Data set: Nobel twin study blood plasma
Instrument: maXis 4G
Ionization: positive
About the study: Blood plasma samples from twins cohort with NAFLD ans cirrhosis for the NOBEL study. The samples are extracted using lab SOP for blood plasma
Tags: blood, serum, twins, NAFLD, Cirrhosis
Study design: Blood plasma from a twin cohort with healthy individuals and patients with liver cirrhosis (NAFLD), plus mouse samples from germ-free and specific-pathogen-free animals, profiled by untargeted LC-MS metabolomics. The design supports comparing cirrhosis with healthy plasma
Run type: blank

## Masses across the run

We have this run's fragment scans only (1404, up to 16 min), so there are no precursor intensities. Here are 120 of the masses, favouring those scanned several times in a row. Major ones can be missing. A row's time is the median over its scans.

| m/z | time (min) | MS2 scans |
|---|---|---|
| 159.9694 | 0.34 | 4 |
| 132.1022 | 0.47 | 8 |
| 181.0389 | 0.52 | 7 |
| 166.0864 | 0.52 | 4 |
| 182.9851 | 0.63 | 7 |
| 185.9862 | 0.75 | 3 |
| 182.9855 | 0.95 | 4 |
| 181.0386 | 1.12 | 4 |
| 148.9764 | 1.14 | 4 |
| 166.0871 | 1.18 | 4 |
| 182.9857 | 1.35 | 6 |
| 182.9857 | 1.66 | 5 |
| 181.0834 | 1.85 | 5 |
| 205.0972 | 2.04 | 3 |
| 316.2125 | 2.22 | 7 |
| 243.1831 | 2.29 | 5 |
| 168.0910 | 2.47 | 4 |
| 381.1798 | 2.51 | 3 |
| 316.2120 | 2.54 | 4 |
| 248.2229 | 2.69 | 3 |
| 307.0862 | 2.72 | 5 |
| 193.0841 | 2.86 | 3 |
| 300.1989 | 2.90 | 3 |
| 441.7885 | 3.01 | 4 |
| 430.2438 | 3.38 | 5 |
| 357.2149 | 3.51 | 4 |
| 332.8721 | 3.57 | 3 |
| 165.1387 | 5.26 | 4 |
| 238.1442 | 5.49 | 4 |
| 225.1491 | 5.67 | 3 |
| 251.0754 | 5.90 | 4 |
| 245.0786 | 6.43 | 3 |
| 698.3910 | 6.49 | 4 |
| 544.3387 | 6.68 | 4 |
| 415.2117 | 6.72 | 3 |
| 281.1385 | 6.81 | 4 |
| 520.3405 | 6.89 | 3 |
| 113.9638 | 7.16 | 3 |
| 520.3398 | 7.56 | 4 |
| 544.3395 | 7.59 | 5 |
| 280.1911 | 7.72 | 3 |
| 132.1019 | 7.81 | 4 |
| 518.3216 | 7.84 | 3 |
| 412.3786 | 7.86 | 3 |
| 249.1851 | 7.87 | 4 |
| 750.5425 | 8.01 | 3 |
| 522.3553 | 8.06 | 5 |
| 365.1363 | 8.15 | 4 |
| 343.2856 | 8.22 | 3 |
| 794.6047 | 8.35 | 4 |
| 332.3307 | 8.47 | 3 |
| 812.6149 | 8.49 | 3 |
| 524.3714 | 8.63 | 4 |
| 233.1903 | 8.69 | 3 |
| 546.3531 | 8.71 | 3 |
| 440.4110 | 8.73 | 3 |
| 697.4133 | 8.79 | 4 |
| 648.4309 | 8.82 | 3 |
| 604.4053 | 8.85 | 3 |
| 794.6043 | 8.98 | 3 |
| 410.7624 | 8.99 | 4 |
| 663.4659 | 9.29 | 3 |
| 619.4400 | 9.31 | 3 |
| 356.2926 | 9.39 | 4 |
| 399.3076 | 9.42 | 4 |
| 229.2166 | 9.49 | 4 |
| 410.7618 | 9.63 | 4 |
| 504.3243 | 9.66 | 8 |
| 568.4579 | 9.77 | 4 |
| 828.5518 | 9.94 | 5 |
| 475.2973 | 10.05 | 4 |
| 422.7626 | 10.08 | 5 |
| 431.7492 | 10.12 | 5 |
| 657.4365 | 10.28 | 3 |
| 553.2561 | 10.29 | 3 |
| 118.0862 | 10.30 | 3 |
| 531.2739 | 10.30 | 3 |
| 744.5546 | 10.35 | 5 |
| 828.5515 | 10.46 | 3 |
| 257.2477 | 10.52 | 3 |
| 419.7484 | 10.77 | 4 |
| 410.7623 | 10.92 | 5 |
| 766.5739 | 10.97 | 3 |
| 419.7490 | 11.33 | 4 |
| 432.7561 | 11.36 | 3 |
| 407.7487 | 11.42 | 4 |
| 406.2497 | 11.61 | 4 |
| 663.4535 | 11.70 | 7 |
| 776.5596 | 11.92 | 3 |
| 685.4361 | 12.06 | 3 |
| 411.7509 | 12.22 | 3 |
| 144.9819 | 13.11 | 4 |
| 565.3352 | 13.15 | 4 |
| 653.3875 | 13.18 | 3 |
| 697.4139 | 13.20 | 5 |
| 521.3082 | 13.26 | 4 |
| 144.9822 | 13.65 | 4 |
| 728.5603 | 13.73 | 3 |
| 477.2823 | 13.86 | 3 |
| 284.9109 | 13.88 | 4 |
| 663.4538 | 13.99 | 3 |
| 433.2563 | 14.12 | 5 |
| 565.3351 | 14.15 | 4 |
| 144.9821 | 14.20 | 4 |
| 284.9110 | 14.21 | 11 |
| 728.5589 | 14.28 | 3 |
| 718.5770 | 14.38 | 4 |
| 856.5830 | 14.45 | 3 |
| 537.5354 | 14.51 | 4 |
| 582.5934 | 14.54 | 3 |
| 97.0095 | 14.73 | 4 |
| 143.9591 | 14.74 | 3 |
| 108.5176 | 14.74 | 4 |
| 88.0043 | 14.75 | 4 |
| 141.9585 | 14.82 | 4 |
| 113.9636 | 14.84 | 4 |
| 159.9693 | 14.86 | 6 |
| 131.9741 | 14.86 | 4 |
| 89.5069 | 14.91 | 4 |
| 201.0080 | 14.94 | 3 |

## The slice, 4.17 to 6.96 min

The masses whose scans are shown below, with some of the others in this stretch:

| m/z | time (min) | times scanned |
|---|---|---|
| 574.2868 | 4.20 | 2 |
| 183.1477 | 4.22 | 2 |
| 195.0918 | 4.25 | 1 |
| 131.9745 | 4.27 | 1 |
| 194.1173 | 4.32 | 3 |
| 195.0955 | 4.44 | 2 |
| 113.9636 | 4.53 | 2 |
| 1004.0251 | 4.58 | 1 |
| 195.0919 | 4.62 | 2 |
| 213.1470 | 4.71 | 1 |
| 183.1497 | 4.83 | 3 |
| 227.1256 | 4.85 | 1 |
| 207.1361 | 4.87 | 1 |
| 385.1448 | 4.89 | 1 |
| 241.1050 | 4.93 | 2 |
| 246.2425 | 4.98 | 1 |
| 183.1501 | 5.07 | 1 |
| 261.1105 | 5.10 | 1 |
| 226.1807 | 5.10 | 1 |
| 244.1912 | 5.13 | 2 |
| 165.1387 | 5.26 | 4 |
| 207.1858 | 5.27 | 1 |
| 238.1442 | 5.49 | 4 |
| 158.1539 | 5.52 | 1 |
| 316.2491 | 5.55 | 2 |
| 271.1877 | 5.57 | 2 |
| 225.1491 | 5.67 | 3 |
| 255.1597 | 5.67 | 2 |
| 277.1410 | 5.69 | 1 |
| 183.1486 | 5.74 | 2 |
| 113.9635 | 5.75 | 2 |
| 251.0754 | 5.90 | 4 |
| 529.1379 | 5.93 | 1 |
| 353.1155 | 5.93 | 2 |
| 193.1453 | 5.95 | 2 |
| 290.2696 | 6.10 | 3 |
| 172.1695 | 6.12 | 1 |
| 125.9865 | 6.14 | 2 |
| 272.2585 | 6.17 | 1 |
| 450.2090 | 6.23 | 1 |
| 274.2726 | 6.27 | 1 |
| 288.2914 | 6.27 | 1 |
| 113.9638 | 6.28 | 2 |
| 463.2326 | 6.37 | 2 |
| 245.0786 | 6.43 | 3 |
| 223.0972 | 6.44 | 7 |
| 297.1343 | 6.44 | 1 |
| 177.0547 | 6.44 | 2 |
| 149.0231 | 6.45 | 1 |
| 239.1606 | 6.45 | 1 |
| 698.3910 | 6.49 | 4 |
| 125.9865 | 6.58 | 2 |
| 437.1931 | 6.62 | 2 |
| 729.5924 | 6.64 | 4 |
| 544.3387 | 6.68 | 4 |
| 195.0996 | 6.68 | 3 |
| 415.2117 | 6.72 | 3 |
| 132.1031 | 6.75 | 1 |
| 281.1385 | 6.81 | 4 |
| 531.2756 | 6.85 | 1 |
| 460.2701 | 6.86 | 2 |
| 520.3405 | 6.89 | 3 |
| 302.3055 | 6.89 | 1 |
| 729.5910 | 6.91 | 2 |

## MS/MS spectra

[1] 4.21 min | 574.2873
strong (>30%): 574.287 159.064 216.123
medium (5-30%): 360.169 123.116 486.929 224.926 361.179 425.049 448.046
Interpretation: Fragments with one fitting formula: 123.116 C9H15+.

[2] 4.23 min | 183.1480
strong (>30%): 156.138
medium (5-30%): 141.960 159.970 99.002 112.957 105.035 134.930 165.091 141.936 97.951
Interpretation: Ion C10H19N2O+, likely [M+H]+ of C10H18N2O; structure open. This scan alone may not settle the call.
Annotated peaks: 156.138 C9H18NO+ loss of HCN

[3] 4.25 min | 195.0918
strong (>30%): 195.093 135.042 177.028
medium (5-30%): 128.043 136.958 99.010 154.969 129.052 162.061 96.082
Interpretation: Unknown.

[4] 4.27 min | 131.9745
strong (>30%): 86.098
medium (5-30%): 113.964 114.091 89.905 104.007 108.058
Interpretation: Reads as iron adduct ion (FeC2H6NO2+). This scan alone may not settle the call.

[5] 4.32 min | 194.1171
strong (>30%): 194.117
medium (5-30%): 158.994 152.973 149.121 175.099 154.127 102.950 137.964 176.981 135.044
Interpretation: Best ion formula, uncertain: C11H16NO2+. This scan alone may not settle the call.

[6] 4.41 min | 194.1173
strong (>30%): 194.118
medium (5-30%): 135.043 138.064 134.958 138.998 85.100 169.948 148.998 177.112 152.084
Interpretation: Best ion formula, uncertain: C11H16NO2+.

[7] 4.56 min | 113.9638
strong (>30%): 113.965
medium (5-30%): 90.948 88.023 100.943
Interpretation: Reads as iron adduct ion (FeC2H4NO+). This scan alone may not settle the call.

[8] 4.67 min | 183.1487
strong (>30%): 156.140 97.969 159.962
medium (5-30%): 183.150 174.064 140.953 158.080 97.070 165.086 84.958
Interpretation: The ion is C10H19N2O+. This scan alone may not settle the call. Some main peaks are unassigned, so the spectrum may be mixed.

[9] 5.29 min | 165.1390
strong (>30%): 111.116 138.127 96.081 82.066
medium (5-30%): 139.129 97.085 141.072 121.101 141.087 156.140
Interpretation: Ion C10H17N2+, likely [M+H]+ of C10H16N2; structure open.
Annotated peaks: 82.066 C5H8N+ loss of C5H9N; 96.081 C6H10N+ loss of C4H7N; 111.116 C8H15+ loss of C2H2N2; 121.101 C9H13+ loss of CH4N2; 138.127 C9H16N+ loss of HCN

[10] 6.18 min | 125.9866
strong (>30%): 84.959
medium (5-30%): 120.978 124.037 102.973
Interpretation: Likely inorganic or metal-containing ion.

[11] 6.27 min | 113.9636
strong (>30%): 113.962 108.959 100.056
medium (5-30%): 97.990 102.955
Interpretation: Reads as iron adduct ion (FeC2H4NO+). This scan alone may not settle the call.

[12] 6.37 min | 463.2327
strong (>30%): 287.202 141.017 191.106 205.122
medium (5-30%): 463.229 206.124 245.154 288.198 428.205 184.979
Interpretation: Ion C25H35O8+, likely [M+H]+ of C25H34O8; structure open.
Annotated peaks: 141.017 C6H5O4+; 191.106 C12H15O2+; 205.122 C13H17O2+; 245.154 C16H21O2+; 287.202 C19H27O2+ loss of C6H8O6; 463.229 C25H35O8+ precursor

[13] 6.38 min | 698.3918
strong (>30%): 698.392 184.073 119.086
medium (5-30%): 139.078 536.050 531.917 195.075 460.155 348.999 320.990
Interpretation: Fragments with one fitting formula: 119.086 C9H11+.

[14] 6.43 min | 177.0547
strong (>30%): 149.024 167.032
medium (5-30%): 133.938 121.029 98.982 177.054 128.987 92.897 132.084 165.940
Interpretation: The ion is C10H9O3+. This scan alone may not settle the call.
Structure candidates for C10H10O4 [M+H-H2O]+, most likely first: Monoethyl phthalate, CCOC(=O)c1ccccc1C(=O)O, p=32%; other, p=68%
Annotated peaks: 121.029 C7H5O2+ loss of C3H4O; 149.024 C8H5O3+ loss of C2H4; 177.054 C10H9O3+ precursor

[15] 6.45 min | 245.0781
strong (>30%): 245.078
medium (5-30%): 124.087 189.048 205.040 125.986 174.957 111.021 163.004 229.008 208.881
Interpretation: Best ion formula, uncertain: C12H14NaO4+.

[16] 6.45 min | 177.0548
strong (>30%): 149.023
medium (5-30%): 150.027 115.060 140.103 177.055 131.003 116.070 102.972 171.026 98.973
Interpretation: Ion C10H9O3+, likely [M+H]+ of C10H8O3; structure open.
Structure candidates, most likely first: Monoethyl phthalate, CCOC(=O)c1ccccc1C(=O)O as [M+H-H2O]+, p=18%; 3,4-dihydro-2-benzoxepine-1,5-dione, O=C1CCOC(=O)c2ccccc21 as [M+H]+, p=6%; 1a-methyl-7aH-oxireno[2,3-b]chromen-7-one, CC12Oc3ccccc3C(=O)C1O2 as [M+H]+, p=3%; other, p=73%
Annotated peaks: 149.023 C8H5O3+ loss of C2H4; 177.055 C10H9O3+ precursor

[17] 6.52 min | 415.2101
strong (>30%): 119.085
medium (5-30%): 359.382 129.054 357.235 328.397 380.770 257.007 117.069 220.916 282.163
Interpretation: Best ion formula, uncertain: C22H32NaO6+.

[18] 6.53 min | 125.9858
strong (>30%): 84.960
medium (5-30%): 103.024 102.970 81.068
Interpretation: Likely inorganic or metal-containing ion.

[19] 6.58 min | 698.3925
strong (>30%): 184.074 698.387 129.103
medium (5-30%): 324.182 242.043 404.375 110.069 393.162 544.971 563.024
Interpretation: Fragments with one fitting formula: 129.103 C6H13N2O+.

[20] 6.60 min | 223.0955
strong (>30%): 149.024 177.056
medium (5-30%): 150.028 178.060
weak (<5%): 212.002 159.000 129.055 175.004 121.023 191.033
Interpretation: [M+H]+ of C12H14O4, probably Diethyl phthalate, CCOC(=O)c1ccccc1C(=O)OCC. Likely class: Benzene and substituted derivatives.
Structure candidates for C12H14O4 [M+H]+, most likely first: Diethyl phthalate, CCOC(=O)c1ccccc1C(=O)OCC, p=87%; other, p=13%
Annotated peaks: 149.024 C8H5O3+ loss of C4H10O

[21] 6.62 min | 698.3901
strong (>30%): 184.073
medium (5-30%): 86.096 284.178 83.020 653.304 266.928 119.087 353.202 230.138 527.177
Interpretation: Fragments with one fitting formula: 86.096 C5H12N+.

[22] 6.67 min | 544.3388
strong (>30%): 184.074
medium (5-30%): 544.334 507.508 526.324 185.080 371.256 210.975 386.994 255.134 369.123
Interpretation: Ion C28H51NO7P+, likely [M+H]+ of C28H50NO7P; structure open. Likely class: Glycerophospholipids.
Annotated peaks: 184.074 C5H15NO4P+; 255.134 C10H24O5P+; 371.256 C17H40O6P+ loss of C11H11NO; 544.334 C28H51NO7P+ precursor

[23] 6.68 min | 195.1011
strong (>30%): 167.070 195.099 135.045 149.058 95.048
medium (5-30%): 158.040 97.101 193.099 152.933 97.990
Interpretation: Mass differences fit C2H4 to 167.070. Fragments with one fitting formula: 97.101 C7H13+.

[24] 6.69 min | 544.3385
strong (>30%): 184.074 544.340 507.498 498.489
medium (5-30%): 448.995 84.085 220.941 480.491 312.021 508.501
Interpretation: Best ion formula, uncertain: C28H51NO7P+. Some main peaks are unassigned, so the spectrum may be mixed.

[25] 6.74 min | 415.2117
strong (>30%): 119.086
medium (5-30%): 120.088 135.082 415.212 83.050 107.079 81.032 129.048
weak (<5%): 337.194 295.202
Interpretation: Ion C24H31O6+, likely [M+H]+ of C24H30O6; structure open.
Structure candidates for C24H30O6 [M+H]+, most likely first: Austinoneol, C=C1C2(C)CC3=C(C)C4(C=CC(=O)OC4(C)C)CCC3(C)C1(C(=O)OC)C(=O)C2O, p=14%; other, p=86%
Annotated peaks: 119.086 C9H11+

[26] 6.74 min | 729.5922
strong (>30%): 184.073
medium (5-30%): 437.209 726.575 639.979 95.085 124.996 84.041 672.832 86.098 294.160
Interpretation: Fragments are those of a sphingomyelin. Mass fits SM 36:2;O2, C41H81N2O6P, as [M+H]+. Only the total of carbons and double bonds is known.
Annotated peaks: 95.085 C7H11+; 184.073 C5H15NO4P+

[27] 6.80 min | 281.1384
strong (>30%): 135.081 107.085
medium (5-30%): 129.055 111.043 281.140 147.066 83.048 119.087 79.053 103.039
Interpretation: The ion is C15H21O5+.
Structure candidates for C15H22O6 [M+H-H2O]+, most likely first: Cc1ccc(C2OC(CO)C(O)C(C(O)CO)O2)cc1C, p=9%; Cc1ccc(C2OCC(O)C(C(O)C(O)CO)O2)c(C)c1, p=5%; other, p=86%
Annotated peaks: 103.039 C4H7O3+ loss of C11H14O2; 107.085 C8H11+ loss of C7H10O5; 111.043 C6H7O2+ loss of C9H14O3; 129.055 C6H9O3+ loss of C9H12O2; 135.081 C9H11O+ loss of C6H10O4; 147.066 C6H11O4+ loss of C9H10O; 281.140 C15H21O5+ precursor

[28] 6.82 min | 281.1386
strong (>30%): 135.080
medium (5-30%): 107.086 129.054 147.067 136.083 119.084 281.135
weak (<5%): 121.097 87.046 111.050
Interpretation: The ion is C15H21O5+. This scan alone may not settle the call.
Annotated peaks: 107.086 C8H11+ loss of C7H10O5; 129.054 C6H9O3+ loss of C9H12O2; 135.080 C9H11O+ loss of C6H10O4

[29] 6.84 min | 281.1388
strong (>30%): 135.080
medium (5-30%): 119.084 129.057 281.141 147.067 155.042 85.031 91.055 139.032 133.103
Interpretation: Best ion formula, uncertain: C15H21O5+.

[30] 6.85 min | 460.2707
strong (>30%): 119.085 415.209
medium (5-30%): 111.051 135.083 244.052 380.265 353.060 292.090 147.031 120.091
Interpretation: Best ion formula, uncertain: C27H34N5O2+.
Annotated peaks: 119.085 C9H11+

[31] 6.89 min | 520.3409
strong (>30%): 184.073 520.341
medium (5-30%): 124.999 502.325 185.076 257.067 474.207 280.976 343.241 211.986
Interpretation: Tentatively the lipid LPC 18:2 (C26H50NO7P, [M+H]+).
Annotated peaks: 124.999 C2H6O4P+; 184.073 C5H15NO4P+; 343.241 C19H36O3P+ loss of C7H15NO4

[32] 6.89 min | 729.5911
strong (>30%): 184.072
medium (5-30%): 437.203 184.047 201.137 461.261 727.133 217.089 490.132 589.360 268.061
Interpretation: The ion is C41H82N2O6P+.

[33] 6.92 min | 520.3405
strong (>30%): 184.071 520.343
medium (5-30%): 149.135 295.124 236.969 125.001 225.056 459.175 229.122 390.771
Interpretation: Best ion formula, uncertain: C26H51NO7P+. Some main peaks are unassigned, so the spectrum may be mixed.

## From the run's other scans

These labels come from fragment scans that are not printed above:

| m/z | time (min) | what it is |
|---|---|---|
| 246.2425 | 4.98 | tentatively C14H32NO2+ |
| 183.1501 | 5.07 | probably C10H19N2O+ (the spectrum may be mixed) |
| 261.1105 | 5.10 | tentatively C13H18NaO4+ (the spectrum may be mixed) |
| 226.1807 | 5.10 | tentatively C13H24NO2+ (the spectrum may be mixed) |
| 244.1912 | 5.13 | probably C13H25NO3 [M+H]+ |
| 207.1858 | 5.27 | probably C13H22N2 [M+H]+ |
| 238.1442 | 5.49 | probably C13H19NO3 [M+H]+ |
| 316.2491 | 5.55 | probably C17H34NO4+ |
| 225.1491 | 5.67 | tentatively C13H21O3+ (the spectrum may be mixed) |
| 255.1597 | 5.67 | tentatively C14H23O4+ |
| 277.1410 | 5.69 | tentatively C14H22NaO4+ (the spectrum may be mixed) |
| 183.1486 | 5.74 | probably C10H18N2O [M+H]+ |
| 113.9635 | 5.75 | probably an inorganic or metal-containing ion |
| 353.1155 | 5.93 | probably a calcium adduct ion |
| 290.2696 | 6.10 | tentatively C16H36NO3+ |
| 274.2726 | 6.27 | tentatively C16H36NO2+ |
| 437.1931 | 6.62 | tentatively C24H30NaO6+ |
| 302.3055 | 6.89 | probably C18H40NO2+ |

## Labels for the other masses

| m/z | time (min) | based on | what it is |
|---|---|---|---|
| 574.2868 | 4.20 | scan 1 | unknown |
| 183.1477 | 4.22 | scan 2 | probably C10H18N2O [M+H]+ |
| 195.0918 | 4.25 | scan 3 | unknown |
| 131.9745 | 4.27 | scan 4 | probably an iron adduct ion |
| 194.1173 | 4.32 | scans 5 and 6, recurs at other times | tentatively C11H16NO2+ (perhaps background, or a peak's tail) |
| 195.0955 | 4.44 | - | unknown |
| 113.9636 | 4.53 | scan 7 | probably an iron adduct ion |
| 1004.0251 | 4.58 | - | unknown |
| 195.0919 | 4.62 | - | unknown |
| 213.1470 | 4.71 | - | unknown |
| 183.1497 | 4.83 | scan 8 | probably C10H19N2O+ (the spectrum may be mixed) |
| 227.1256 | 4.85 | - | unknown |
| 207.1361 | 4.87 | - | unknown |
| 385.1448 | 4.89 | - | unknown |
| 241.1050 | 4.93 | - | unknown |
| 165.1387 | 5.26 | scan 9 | probably C10H16N2 [M+H]+ |
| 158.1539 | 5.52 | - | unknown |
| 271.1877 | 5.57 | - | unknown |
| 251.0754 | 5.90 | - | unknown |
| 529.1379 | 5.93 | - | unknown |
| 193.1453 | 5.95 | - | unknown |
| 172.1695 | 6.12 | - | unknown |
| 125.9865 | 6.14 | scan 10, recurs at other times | probably an inorganic or metal-containing ion (perhaps background, or a peak's tail) |
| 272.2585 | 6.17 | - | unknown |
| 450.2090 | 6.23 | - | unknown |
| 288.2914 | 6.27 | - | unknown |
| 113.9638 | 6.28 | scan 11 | probably an iron adduct ion |
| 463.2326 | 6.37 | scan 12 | probably C25H34O8 [M+H]+ |
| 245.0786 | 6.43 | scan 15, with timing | probably [M+Na]+ of the molecule that gives 223.0972 (likely Diethyl phthalate), usually a lab contaminant |
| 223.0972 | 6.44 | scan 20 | likely Diethyl phthalate, C12H14O4 [M+H]+, usually a lab contaminant |
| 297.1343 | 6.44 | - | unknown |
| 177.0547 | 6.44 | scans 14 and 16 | probably C10H8O3 [M+H]+ |
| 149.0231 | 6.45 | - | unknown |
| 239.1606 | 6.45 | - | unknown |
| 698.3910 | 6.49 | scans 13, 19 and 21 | unknown |
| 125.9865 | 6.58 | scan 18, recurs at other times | probably an inorganic or metal-containing ion (perhaps background, or a peak's tail) |
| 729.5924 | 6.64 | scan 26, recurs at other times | SM 36:2;O2, C41H81N2O6P [M+H]+ (perhaps background, or a peak's tail) |
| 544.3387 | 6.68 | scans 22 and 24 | probably C28H50NO7P [M+H]+ |
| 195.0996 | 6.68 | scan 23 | unknown |
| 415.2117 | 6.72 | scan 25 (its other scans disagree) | probably C24H30O6 [M+H]+ |
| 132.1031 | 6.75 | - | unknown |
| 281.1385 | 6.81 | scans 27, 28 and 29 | C15H21O5+ |
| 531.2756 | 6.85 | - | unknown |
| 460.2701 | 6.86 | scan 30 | tentatively C27H34N5O2+ |
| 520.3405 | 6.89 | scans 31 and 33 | tentatively LPC 18:2, C26H50NO7P [M+H]+ |
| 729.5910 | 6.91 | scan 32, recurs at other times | probably C41H82N2O6P+ (perhaps background, or a peak's tail) |

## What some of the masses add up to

- At 6.44 min, 2 masses probably come from one molecule, likely Diethyl phthalate (C12H14O4), usually a lab contaminant: 223.0972 [M+H]+ and 245.0786 [M+Na]+.